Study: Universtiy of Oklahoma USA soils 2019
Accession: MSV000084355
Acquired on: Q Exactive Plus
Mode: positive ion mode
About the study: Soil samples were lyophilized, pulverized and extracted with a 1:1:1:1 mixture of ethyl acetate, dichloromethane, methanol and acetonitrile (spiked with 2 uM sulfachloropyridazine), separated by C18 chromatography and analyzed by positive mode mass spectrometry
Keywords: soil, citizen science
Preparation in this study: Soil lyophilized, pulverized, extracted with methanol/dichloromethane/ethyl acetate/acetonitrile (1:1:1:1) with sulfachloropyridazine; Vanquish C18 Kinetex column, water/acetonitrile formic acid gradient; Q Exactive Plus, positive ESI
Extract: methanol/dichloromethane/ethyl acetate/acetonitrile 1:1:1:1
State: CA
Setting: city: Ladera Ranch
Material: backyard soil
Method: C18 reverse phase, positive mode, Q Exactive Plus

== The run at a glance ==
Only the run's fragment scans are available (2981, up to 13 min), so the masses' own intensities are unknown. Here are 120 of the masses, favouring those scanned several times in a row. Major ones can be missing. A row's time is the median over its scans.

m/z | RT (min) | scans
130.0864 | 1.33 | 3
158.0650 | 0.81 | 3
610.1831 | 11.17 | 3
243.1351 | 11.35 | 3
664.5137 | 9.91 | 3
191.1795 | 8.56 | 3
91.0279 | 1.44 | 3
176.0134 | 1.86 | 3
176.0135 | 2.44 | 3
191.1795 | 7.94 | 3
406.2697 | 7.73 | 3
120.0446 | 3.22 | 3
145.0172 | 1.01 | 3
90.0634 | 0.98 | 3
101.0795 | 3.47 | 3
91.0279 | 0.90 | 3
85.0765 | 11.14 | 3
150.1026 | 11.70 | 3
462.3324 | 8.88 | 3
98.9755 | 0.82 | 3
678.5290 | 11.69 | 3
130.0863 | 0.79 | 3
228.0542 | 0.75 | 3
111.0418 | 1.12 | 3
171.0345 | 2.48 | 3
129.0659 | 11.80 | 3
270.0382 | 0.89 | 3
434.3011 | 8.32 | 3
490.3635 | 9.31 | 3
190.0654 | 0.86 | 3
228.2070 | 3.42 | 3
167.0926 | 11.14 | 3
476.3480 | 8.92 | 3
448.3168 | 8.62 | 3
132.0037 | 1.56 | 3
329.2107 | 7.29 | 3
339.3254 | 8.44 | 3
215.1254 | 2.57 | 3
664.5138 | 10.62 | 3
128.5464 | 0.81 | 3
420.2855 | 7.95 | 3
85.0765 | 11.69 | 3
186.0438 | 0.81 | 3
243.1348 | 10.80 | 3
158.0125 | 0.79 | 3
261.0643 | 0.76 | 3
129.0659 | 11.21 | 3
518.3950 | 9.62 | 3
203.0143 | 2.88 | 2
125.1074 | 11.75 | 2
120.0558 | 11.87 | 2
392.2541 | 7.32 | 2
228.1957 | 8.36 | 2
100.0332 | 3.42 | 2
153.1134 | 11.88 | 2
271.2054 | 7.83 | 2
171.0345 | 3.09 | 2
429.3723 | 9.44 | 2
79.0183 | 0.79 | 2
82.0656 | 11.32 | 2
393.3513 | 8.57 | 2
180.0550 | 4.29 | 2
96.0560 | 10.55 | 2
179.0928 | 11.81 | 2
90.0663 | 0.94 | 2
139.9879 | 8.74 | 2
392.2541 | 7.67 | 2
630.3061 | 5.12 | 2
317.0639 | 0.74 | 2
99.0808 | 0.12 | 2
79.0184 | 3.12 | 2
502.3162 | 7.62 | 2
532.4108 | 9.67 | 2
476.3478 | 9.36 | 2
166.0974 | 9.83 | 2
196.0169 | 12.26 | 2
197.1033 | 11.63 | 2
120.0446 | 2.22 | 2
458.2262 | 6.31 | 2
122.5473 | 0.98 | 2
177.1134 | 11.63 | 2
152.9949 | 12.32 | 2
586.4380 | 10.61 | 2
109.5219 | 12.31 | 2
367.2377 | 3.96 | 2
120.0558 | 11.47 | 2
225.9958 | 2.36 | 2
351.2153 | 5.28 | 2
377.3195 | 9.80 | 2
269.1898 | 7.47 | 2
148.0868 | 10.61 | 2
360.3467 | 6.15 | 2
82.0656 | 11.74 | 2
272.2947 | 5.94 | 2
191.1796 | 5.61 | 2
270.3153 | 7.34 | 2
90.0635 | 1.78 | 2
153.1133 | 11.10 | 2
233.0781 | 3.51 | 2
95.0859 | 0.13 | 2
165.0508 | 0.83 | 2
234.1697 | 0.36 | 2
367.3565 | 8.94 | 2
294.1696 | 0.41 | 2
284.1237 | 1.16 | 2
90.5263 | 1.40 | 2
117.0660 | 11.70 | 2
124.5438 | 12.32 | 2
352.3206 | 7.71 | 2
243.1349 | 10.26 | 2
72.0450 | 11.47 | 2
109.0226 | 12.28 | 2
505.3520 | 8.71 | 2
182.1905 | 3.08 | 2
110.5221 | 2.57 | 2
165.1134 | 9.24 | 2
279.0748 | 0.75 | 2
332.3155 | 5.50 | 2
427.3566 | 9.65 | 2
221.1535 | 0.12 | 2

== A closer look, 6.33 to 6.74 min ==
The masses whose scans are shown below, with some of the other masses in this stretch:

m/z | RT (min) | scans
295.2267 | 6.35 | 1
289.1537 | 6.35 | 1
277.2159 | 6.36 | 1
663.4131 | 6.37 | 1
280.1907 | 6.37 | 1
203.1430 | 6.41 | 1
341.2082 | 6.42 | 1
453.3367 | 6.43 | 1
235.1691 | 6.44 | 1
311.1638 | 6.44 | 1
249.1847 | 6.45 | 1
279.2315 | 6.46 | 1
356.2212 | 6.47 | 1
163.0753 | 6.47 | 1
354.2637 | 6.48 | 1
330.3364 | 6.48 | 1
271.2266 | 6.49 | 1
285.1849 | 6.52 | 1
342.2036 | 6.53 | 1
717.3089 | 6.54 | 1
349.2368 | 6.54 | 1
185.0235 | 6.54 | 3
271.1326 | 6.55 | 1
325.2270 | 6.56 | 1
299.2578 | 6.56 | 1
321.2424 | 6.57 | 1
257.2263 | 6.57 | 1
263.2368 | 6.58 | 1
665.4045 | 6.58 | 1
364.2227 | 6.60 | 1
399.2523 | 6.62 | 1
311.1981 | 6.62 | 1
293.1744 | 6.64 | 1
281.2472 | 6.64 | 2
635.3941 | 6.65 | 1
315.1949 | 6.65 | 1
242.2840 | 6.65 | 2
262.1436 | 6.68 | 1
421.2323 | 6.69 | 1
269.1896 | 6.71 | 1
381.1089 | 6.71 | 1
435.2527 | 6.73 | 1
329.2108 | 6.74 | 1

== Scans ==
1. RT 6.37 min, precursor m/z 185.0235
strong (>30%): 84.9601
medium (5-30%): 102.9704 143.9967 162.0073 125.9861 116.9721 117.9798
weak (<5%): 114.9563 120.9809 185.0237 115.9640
Likely calcium adduct ion: CaC5H9N2O3+. Estimated probability 0.93.

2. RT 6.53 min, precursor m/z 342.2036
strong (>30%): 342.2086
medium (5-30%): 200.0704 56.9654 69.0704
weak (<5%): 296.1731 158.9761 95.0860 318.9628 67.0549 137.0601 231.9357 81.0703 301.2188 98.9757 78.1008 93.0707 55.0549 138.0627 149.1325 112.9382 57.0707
Fragments with one fitting formula: 149.1325 C11H17+, 137.0601 C8H9O2+, 95.0860 C7H11+, 81.0703 C6H9+, 69.0704 C5H9+, 67.0549 C5H7+, 55.0549 C4H7+.

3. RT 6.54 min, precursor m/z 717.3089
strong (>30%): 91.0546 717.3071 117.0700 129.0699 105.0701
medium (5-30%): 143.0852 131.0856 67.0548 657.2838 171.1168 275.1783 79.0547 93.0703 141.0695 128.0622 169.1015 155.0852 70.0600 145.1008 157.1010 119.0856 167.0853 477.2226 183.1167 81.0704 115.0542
Fragments with one fitting formula: 171.1168 C13H15+, 169.1015 C13H13+, 157.1010 C12H13+, 155.0852 C12H11+, 145.1008 C11H13+, 143.0852 C11H11+, 141.0695 C11H9+, 131.0856 C10H11+, 129.0699 C10H9+, 119.0856 C9H11+, 117.0700 C9H9+, 115.0542 C9H7+, 105.0701 C8H9+, 93.0703 C7H9+, 91.0546 C7H7+, 81.0704 C6H9+, 79.0547 C6H7+, 67.0548 C5H7+. Commonly read as 91.0546 (benzyl or tropylium), though other structures fit. Tentative formulas, best first: C35H50NaO14+, score 0.32.

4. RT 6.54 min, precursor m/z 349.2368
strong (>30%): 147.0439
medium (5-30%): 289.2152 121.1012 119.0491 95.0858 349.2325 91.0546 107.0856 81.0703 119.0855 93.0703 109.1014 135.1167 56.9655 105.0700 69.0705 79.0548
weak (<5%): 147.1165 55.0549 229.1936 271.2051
The ion is C21H33O4+. Estimated probability 0.99.
Peak assignments: 271.2051: C19H27O+ (C2H6O3 lost); 147.1165: C11H15+; 147.0439: C9H7O2+; 135.1167: C10H15+; 121.1012: C9H13+; 119.0855: C9H11+; 119.0491: C8H7O+; 109.1014: C8H13+; 107.0856: C8H11+; 105.0700: C8H9+; 95.0858: C7H11+; 93.0703: C7H9+; 91.0546: C7H7+; 81.0703: C6H9+; 79.0548: C6H7+; 69.0705: C5H9+; 55.0549: C4H7+

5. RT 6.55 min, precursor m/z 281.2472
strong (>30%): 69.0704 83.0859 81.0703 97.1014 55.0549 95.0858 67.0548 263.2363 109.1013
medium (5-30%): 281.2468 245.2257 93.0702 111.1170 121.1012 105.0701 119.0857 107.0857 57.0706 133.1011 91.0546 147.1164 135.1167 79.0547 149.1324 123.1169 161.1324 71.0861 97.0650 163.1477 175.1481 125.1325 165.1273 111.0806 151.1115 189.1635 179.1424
The ion is C18H33O2+. Estimated probability 1.00. Class: Fatty Acyls.
Peak assignments: 281.2468: C18H33O2+ (precursor); 263.2363: C18H31O+ (H2O lost); 245.2257: C18H29+ (2 H2O lost); 179.1424: C12H19O+; 165.1273: C11H17O+; 163.1477: C12H19+; 151.1115: C10H15O+; 149.1324: C11H17+; 147.1164: C11H15+; 135.1167: C10H15+; 133.1011: C10H13+; 125.1325: C9H17+; 123.1169: C9H15+; 121.1012: C9H13+; 119.0857: C9H11+; 111.1170: C8H15+; 111.0806: C7H11O+; 109.1013: C8H13+; 107.0857: C8H11+; 105.0701: C8H9+; 97.1014: C7H13+; 97.0650: C6H9O+; 95.0858: C7H11+; 93.0702: C7H9+; 91.0546: C7H7+; 83.0859: C6H11+; 81.0703: C6H9+; 79.0547: C6H7+; 71.0861: C5H11+; 69.0704: C5H9+; 67.0548: C5H7+; 57.0706: C4H9+; 55.0549: C4H7+

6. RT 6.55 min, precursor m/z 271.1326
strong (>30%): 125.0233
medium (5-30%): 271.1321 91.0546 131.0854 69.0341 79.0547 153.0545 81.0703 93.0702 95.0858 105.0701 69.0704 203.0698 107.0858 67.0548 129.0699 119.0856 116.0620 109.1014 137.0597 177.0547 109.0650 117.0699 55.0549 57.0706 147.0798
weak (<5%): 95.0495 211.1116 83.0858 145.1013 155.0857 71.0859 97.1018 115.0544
The ion is C17H19O3+. Estimated probability 0.99. Class: Pyrans.
Peak assignments: 271.1321: C17H19O3+ (precursor); 211.1116: C15H15O+ (C2H4O2 lost); 203.0698: C12H11O3+ (C5H8 lost); 177.0547: C10H9O3+ (C7H10 lost); 155.0857: C12H11+; 153.0545: C8H9O3+; 147.0798: C10H11O+; 145.1013: C11H13+; 137.0597: C8H9O2+; 131.0854: C10H11+; 129.0699: C10H9+; 125.0233: C6H5O3+; 119.0856: C9H11+; 117.0699: C9H9+; 115.0544: C9H7+; 109.1014: C8H13+; 109.0650: C7H9O+; 107.0858: C8H11+; 105.0701: C8H9+; 97.1018: C7H13+; 95.0858: C7H11+; 95.0495: C6H7O+; 93.0702: C7H9+; 91.0546: C7H7+; 83.0858: C6H11+; 81.0703: C6H9+; 79.0547: C6H7+; 71.0859: C5H11+; 69.0704: C5H9+; 69.0341: C4H5O+; 67.0548: C5H7+; 57.0706: C4H9+; 55.0549: C4H7+

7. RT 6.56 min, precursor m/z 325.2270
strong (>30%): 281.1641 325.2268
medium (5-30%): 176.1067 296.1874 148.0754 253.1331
The ion is C21H29N2O+. Estimated probability 1.00. Class: Benzene and substituted derivatives.
Peak assignments: 325.2268: C21H29N2O+ (precursor); 296.1874: C19H24N2O+•; 281.1641: C18H21N2O+ (C3H8 lost); 253.1331: C16H17N2O+ (C5H12 lost); 176.1067: C11H14NO+; 148.0754: C9H10NO+

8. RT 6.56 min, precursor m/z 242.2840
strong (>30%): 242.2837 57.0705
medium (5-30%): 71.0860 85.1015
The ion is C16H36N+. Estimated probability 1.00. Class: Organonitrogen compounds.
Peak assignments: 242.2837: C16H36N+ (precursor); 85.1015: C6H13+; 71.0860: C5H11+; 57.0705: C4H9+

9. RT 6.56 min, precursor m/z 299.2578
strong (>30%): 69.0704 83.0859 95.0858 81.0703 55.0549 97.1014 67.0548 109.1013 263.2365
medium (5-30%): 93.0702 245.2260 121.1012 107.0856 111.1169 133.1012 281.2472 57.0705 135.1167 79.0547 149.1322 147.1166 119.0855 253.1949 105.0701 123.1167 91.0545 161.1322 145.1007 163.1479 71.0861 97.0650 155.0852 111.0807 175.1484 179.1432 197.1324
The ion is C18H35O3+. Estimated probability 1.00.
Peak assignments: 281.2472: C18H33O2+ (H2O lost); 263.2365: C18H31O+ (2 H2O lost); 245.2260: C18H29+ (3 H2O lost); 163.1479: C12H19+; 161.1322: C12H17+; 149.1322: C11H17+; 147.1166: C11H15+; 145.1007: C11H13+; 135.1167: C10H15+; 133.1012: C10H13+; 123.1167: C9H15+; 121.1012: C9H13+; 119.0855: C9H11+; 111.1169: C8H15+; 111.0807: C7H11O+; 109.1013: C8H13+; 107.0856: C8H11+; 105.0701: C8H9+; 97.1014: C7H13+; 97.0650: C6H9O+; 95.0858: C7H11+; 93.0702: C7H9+; 91.0545: C7H7+; 83.0859: C6H11+; 81.0703: C6H9+; 79.0547: C6H7+; 71.0861: C5H11+; 69.0704: C5H9+; 67.0548: C5H7+; 57.0705: C4H9+; 55.0549: C4H7+

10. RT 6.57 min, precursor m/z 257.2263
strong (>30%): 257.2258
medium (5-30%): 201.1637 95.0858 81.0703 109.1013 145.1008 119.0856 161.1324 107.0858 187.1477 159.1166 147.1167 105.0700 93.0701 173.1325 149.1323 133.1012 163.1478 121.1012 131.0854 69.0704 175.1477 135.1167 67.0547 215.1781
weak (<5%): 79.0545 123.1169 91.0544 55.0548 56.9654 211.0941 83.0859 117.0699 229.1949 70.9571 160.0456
The ion is C19H29+. Estimated probability 1.00.
Peak assignments: 257.2258: C19H29+ (precursor); 229.1949: C17H25+ (C2H4 lost); 201.1637: C15H21+ (C4H8 lost); 187.1477: C14H19+ (C5H10 lost); 175.1477: C13H19+ (C6H10 lost); 173.1325: C13H17+ (C6H12 lost); 163.1478: C12H19+ (C7H10 lost); 161.1324: C12H17+ (C7H12 lost); 159.1166: C12H15+ (C7H14 lost); 149.1323: C11H17+; 147.1167: C11H15+; 145.1008: C11H13+; 135.1167: C10H15+; 133.1012: C10H13+; 131.0854: C10H11+; 123.1169: C9H15+; 121.1012: C9H13+; 119.0856: C9H11+; 117.0699: C9H9+; 109.1013: C8H13+; 107.0858: C8H11+; 105.0700: C8H9+; 95.0858: C7H11+; 93.0701: C7H9+; 91.0544: C7H7+; 83.0859: C6H11+; 81.0703: C6H9+; 79.0545: C6H7+; 69.0704: C5H9+; 67.0547: C5H7+; 55.0548: C4H7+

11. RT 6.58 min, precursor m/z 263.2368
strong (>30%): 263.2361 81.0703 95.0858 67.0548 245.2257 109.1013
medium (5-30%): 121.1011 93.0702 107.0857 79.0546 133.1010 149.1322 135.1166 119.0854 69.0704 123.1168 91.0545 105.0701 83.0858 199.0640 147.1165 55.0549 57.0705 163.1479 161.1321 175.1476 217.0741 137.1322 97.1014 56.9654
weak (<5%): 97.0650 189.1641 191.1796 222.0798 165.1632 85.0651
The ion is C18H31O+. Estimated probability 1.00. Class: Fatty Acyls.
Peak assignments: 263.2361: C18H31O+ (precursor); 245.2257: C18H29+ (H2O lost); 191.1796: C14H23+ (C4H8O lost); 189.1641: C14H21+ (C4H10O lost); 175.1476: C13H19+ (C5H12O lost); 165.1632: C12H21+ (C6H10O lost); 163.1479: C12H19+; 161.1321: C12H17+; 149.1322: C11H17+; 147.1165: C11H15+; 137.1322: C10H17+; 135.1166: C10H15+; 133.1010: C10H13+; 123.1168: C9H15+; 121.1011: C9H13+; 119.0854: C9H11+; 109.1013: C8H13+; 107.0857: C8H11+; 105.0701: C8H9+; 97.1014: C7H13+; 97.0650: C6H9O+; 95.0858: C7H11+; 93.0702: C7H9+; 91.0545: C7H7+; 85.0651: C5H9O+; 83.0858: C6H11+; 81.0703: C6H9+; 79.0546: C6H7+; 69.0704: C5H9+; 67.0548: C5H7+; 57.0705: C4H9+; 55.0549: C4H7+

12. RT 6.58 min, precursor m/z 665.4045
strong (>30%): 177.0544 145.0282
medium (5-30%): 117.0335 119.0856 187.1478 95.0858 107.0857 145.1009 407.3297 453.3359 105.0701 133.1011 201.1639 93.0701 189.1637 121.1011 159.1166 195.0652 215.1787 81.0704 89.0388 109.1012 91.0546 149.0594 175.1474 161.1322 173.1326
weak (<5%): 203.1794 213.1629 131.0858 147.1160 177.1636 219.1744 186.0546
Likely formula C40H56O8 ([M+H]+, ion C40H57O8+). Estimated probability 0.98. Class: Prenol lipids.
Candidates for C40H56O8 [M+H]+, with the chance of each: 3-O-trans-Feruloyleuscaphic acid, COc1cc(C=CC(=O)OC2C(O)CC3(C)C(CCC4(C)C3CC=C3C5C(C(=O)O)(CCC(C)C5(C)O)CCC34C)C2(C)C)ccc1O (0.14); COc1cc(C=CC(=O)OCC2(C)C(O)C(O)CC3(C)C2CCC2(C)C3CC=C3C4CC(C)(C)CCC4(C(=O)O)CCC32C)ccc1O (in silico) (0.03); other (0.83)
Peak assignments: 453.3359: C30H45O3+; 407.3297: C29H43O+; 219.1744: C15H23O+; 215.1787: C16H23+; 203.1794: C15H23+; 201.1639: C15H21+; 195.0652: C10H11O4+; 189.1637: C14H21+; 187.1478: C14H19+; 177.1636: C13H21+; 177.0544: C10H9O3+; 175.1474: C13H19+; 173.1326: C13H17+; 161.1322: C12H17+; 159.1166: C12H15+; 149.0594: C9H9O2+; 147.1160: C11H15+; 145.1009: C11H13+; 145.0282: C9H5O2+; 133.1011: C10H13+; 131.0858: C10H11+; 121.1011: C9H13+; 119.0856: C9H11+; 117.0335: C8H5O+; 109.1012: C8H13+; 107.0857: C8H11+; 105.0701: C8H9+; 95.0858: C7H11+; 93.0701: C7H9+; 91.0546: C7H7+; 89.0388: C7H5+; 81.0704: C6H9+

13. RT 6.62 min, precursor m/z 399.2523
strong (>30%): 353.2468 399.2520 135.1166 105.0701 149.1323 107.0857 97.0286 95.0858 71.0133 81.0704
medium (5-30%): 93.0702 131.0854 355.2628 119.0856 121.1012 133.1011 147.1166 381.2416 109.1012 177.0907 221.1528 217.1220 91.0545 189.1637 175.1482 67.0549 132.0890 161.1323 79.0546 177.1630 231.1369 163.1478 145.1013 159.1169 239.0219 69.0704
The ion is C25H35O4+. Estimated probability 0.98.
Peak assignments: 399.2520: C25H35O4+ (precursor); 381.2416: C25H33O3+ (H2O lost); 355.2628: C24H35O2+ (CO2 lost); 353.2468: C24H33O2+ (CH2O2 lost); 217.1220: C14H17O2+; 189.1637: C14H21+; 177.1630: C13H21+; 177.0907: C11H13O2+; 175.1482: C13H19+; 163.1478: C12H19+; 161.1323: C12H17+; 159.1169: C12H15+; 149.1323: C11H17+; 147.1166: C11H15+; 145.1013: C11H13+; 135.1166: C10H15+; 133.1011: C10H13+; 131.0854: C10H11+; 121.1012: C9H13+; 119.0856: C9H11+; 109.1012: C8H13+; 107.0857: C8H11+; 105.0701: C8H9+; 97.0286: C5H5O2+; 95.0858: C7H11+; 93.0702: C7H9+; 91.0545: C7H7+; 81.0704: C6H9+; 79.0546: C6H7+; 71.0133: C3H3O2+; 69.0704: C5H9+; 67.0549: C5H7+

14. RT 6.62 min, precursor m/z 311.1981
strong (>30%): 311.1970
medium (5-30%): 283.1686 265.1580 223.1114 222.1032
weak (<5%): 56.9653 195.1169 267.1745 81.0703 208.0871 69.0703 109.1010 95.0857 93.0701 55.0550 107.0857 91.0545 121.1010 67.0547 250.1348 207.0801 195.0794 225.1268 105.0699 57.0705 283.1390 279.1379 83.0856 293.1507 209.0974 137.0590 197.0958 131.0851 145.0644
Fragments with one fitting formula: 121.1010 C9H13+, 109.1010 C8H13+, 107.0857 C8H11+, 105.0699 C8H9+, 95.0857 C7H11+, 93.0701 C7H9+, 91.0545 C7H7+, 81.0703 C6H9+, 69.0703 C5H9+, 67.0547 C5H7+, 57.0705 C4H9+.

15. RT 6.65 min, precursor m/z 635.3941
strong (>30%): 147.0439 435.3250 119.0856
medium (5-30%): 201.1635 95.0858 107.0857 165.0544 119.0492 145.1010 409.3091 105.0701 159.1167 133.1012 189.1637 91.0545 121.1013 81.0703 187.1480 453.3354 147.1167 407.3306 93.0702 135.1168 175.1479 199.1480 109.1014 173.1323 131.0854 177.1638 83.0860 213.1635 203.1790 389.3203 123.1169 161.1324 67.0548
Likely formula C39H54O7 ([M+H]+, ion C39H55O7+). Estimated probability 0.98.
Peak assignments: 453.3354: C30H45O3+; 435.3250: C30H43O2+; 409.3091: C28H41O2+; 407.3306: C29H43O+; 389.3203: C29H41+; 213.1635: C16H21+; 203.1790: C15H23+; 201.1635: C15H21+; 199.1480: C15H19+; 189.1637: C14H21+; 187.1480: C14H19+; 177.1638: C13H21+; 175.1479: C13H19+; 173.1323: C13H17+; 165.0544: C9H9O3+; 161.1324: C12H17+; 159.1167: C12H15+; 147.1167: C11H15+; 147.0439: C9H7O2+; 145.1010: C11H13+; 135.1168: C10H15+; 133.1012: C10H13+; 131.0854: C10H11+; 123.1169: C9H15+; 121.1013: C9H13+; 119.0856: C9H11+; 119.0492: C8H7O+; 109.1014: C8H13+; 107.0857: C8H11+; 105.0701: C8H9+; 95.0858: C7H11+; 93.0702: C7H9+; 91.0545: C7H7+; 83.0860: C6H11+; 81.0703: C6H9+; 67.0548: C5H7+

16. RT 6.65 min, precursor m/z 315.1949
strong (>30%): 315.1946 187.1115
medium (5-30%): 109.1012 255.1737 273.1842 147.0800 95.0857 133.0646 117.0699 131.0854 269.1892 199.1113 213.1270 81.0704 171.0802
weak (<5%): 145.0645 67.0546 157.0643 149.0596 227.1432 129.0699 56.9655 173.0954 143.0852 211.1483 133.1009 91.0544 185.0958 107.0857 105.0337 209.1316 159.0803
Likely formula C20H26O3 ([M+H]+, ion C20H27O3+). Estimated probability 0.82.
Candidates, with the chance of each: CC(C)c1ccc2c(c1)C(=O)CC1C(C)(C(=O)O)CCCC21C as [M+H]+ (0.25); CC(C)c1ccc2c(c1)C(=O)CC1C(C)(OC=O)CCCC21C as [M+H]+ (0.19); CC(C)c1ccc2c(c1)C(OO)CC1C(C)(C(=O)O)CCCC21C as [M+H-H2O]+ (0.06); COC(=O)C1(C)CCCC2(C)c3cc(C(C)=O)ccc3CCC12 as [M+H]+ (0.03); C=CCOc1ccc2c(c1)C1(C)CCCC(C)(C(=O)O)C1CC2 as [M+H]+ (0.03); other (0.44)
Peak assignments: 315.1946: C20H27O3+ (precursor); 273.1842: C18H25O2+ (C2H2O lost); 269.1892: C19H25O+ (CH2O2 lost); 255.1737: C18H23O+ (C2H4O2 lost); 227.1432: C16H19O+ (C4H8O2 lost); 213.1270: C15H17O+; 211.1483: C16H19+; 199.1113: C14H15O+; 187.1115: C13H15O+; 185.0958: C13H13O+; 173.0954: C12H13O+; 171.0802: C12H11O+; 159.0803: C11H11O+; 157.0643: C11H9O+; 149.0596: C9H9O2+; 147.0800: C10H11O+; 145.0645: C10H9O+; 143.0852: C11H11+; 133.1009: C10H13+; 133.0646: C9H9O+; 131.0854: C10H11+; 129.0699: C10H9+; 117.0699: C9H9+; 109.1012: C8H13+; 107.0857: C8H11+; 105.0337: C7H5O+; 95.0857: C7H11+; 91.0544: C7H7+; 81.0704: C6H9+; 67.0546: C5H7+

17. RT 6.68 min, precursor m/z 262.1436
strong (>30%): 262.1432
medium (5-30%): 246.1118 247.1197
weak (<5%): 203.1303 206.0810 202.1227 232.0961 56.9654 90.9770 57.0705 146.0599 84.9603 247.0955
Likely formula C15H19NO3 ([M+H]+, ion C15H20NO3+). Estimated probability 0.95. Class: Benzoxazoles.
Peak assignments: 262.1432: C15H20NO3+ (precursor); 247.1197: C14H17NO3+•; 246.1118: C14H16NO3+ (CH4 lost); 232.0961: C13H14NO3+ (C2H6 lost); 206.0810: C11H12NO3+ (C4H8 lost); 203.1303: C13H17NO+•; 202.1227: C13H16NO+ (C2H4O2 lost); 146.0599: C9H8NO+; 57.0705: C4H9+

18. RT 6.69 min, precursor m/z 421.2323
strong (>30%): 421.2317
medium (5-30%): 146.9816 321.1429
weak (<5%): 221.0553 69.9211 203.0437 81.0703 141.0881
Likely formula C18H39O7P ([M+Na]+, ion C18H39NaO7P+). Estimated probability 0.99. Class: Organic phosphoric acids and derivatives.
Candidates for C18H39O7P [M+Na]+, with the chance of each: Tri(butoxyethyl)phosphate, CCCCOCCOP(=O)(OCCOCCCC)OCCOCCCC (0.17); other (0.83)
Peak assignments: 421.2317: C18H39NaO7P+ (precursor); 321.1429: C12H27NaO6P+; 221.0553: C6H15NaO5P+; 203.0437: C6H13NaO4P+; 146.9816: C2H5NaO4P+; 141.0881: C6H14NaO2+; 81.0703: C6H9+

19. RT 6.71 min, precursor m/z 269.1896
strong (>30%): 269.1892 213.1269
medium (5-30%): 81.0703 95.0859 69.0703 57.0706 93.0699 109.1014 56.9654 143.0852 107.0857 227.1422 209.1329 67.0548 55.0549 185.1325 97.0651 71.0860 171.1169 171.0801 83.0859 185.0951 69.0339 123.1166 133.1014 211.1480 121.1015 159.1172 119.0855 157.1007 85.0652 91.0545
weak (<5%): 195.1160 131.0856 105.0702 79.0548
The ion is C19H25O+. Estimated probability 1.00.
Peak assignments: 269.1892: C19H25O+ (precursor); 213.1269: C15H17O+ (C4H8 lost); 211.1480: C16H19+ (C3H6O lost); 209.1329: C16H17+ (C3H8O lost); 195.1160: C15H15+ (C4H10O lost); 185.1325: C14H17+ (C5H8O lost); 171.1169: C13H15+ (C6H10O lost); 171.0801: C12H11O+ (C7H14 lost); 159.1172: C12H15+; 157.1007: C12H13+; 143.0852: C11H11+; 133.1014: C10H13+; 131.0856: C10H11+; 123.1166: C9H15+; 121.1015: C9H13+; 119.0855: C9H11+; 109.1014: C8H13+; 107.0857: C8H11+; 105.0702: C8H9+; 97.0651: C6H9O+; 95.0859: C7H11+; 93.0699: C7H9+; 91.0545: C7H7+; 85.0652: C5H9O+; 83.0859: C6H11+; 81.0703: C6H9+; 79.0548: C6H7+; 71.0860: C5H11+; 69.0703: C5H9+; 69.0339: C4H5O+; 67.0548: C5H7+; 57.0706: C4H9+; 55.0549: C4H7+

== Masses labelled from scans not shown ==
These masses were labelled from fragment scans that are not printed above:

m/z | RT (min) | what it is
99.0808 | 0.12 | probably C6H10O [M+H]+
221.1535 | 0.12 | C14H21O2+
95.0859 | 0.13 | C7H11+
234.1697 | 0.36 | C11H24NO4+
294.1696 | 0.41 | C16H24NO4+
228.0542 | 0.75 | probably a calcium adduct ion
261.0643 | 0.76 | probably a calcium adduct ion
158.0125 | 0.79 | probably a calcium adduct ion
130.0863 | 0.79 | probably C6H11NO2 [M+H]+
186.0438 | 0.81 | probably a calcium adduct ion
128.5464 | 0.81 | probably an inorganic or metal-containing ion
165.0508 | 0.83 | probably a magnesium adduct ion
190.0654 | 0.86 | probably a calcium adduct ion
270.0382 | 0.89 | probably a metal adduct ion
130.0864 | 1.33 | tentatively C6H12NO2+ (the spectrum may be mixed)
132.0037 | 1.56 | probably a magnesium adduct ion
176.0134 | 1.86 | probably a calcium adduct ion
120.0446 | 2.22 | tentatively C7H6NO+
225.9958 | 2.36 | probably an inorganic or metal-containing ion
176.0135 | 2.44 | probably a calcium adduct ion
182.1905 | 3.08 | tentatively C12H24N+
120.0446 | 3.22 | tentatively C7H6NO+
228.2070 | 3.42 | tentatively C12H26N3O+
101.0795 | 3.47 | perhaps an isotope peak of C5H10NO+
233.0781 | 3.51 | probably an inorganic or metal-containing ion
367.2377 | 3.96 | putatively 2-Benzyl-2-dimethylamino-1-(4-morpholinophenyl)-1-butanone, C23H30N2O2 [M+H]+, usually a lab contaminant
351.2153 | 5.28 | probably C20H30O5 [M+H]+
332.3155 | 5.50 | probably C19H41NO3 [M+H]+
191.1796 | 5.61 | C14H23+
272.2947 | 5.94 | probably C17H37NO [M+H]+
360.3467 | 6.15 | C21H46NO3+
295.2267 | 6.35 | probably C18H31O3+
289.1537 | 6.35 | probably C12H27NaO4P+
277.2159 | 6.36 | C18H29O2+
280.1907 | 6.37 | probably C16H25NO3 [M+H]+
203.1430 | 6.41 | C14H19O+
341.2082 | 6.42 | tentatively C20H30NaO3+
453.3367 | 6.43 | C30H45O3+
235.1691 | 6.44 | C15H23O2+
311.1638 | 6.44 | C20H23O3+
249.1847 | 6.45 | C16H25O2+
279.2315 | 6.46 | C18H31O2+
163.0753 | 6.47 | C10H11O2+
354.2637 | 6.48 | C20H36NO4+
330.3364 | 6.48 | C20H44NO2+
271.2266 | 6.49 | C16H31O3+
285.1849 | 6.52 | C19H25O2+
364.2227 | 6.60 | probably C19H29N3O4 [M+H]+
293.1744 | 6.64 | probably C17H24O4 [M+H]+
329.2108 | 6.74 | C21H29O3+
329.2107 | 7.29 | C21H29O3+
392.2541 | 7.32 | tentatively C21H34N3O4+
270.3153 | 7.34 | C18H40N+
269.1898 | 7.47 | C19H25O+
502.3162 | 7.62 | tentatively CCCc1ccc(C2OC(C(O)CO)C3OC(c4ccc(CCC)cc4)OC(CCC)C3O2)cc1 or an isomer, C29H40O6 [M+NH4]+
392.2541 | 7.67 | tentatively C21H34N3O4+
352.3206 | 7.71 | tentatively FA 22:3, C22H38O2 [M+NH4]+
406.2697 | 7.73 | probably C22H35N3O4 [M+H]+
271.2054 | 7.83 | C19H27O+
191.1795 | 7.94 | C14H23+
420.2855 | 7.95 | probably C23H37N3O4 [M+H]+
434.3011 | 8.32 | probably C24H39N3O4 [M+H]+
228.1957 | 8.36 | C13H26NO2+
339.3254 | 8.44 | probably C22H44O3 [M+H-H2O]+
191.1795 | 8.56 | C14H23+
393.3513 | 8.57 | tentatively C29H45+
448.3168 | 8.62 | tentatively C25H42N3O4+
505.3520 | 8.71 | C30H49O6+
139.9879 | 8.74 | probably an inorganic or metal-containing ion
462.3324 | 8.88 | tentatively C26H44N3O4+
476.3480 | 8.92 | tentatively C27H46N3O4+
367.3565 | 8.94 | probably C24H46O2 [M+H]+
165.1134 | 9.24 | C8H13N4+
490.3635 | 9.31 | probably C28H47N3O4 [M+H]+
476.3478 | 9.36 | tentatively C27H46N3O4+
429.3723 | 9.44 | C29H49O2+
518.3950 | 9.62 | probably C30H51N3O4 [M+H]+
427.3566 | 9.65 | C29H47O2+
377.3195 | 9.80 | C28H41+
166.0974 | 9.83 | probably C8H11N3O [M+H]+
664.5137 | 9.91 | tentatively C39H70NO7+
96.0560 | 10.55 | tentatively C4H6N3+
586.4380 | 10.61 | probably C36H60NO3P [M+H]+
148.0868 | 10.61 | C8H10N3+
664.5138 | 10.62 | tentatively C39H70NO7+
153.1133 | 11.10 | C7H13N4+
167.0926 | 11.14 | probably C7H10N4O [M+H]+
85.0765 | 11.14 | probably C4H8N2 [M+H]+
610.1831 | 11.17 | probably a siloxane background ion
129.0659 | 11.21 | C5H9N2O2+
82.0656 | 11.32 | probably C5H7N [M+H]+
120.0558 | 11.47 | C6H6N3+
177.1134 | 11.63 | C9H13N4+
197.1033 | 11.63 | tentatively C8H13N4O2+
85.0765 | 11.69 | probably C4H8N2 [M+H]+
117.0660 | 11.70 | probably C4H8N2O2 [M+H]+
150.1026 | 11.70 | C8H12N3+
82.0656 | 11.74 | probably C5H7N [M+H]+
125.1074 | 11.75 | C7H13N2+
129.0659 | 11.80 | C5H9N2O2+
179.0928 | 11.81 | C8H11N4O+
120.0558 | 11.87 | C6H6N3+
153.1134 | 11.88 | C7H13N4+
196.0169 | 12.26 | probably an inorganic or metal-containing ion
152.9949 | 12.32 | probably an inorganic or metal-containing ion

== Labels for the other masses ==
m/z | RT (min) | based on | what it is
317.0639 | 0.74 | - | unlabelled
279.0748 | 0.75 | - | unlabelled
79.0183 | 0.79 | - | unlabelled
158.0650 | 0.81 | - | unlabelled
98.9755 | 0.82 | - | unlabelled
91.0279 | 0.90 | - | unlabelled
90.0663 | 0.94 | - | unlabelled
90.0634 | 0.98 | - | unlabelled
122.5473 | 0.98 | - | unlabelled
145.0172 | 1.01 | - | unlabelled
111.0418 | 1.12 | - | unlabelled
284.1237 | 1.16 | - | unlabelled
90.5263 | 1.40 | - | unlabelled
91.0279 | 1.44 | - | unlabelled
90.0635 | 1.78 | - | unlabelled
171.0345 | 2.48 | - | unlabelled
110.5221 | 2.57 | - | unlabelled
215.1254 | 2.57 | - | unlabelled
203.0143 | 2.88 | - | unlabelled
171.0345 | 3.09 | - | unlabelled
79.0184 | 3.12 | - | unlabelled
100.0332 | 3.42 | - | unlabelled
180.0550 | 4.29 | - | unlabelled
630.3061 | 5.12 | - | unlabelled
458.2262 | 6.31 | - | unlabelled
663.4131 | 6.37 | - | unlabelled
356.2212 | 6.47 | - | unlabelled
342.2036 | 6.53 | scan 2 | unlabelled
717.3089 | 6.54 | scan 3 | unlabelled
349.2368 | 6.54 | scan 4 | C21H33O4+
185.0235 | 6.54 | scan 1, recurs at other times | probably a calcium adduct ion (perhaps background, or a peak's tail)
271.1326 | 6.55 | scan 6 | C17H19O3+
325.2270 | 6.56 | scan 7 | C21H29N2O+
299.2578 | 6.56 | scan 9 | C18H35O3+
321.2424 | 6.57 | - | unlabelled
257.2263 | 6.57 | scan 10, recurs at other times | C19H29+ (perhaps background, or a peak's tail)
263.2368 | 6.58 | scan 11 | C18H31O+
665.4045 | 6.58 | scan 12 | probably C40H56O8 [M+H]+
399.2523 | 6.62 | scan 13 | C25H35O4+
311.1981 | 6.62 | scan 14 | unlabelled
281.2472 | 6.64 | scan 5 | C18H33O2+
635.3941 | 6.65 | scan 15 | probably C39H54O7 [M+H]+
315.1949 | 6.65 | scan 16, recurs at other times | probably C20H26O3 [M+H]+ (perhaps background, or a peak's tail)
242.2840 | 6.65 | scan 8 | C16H36N+
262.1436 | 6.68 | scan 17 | probably C15H19NO3 [M+H]+
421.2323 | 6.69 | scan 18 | probably C18H39O7P [M+Na]+
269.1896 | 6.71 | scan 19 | C19H25O+
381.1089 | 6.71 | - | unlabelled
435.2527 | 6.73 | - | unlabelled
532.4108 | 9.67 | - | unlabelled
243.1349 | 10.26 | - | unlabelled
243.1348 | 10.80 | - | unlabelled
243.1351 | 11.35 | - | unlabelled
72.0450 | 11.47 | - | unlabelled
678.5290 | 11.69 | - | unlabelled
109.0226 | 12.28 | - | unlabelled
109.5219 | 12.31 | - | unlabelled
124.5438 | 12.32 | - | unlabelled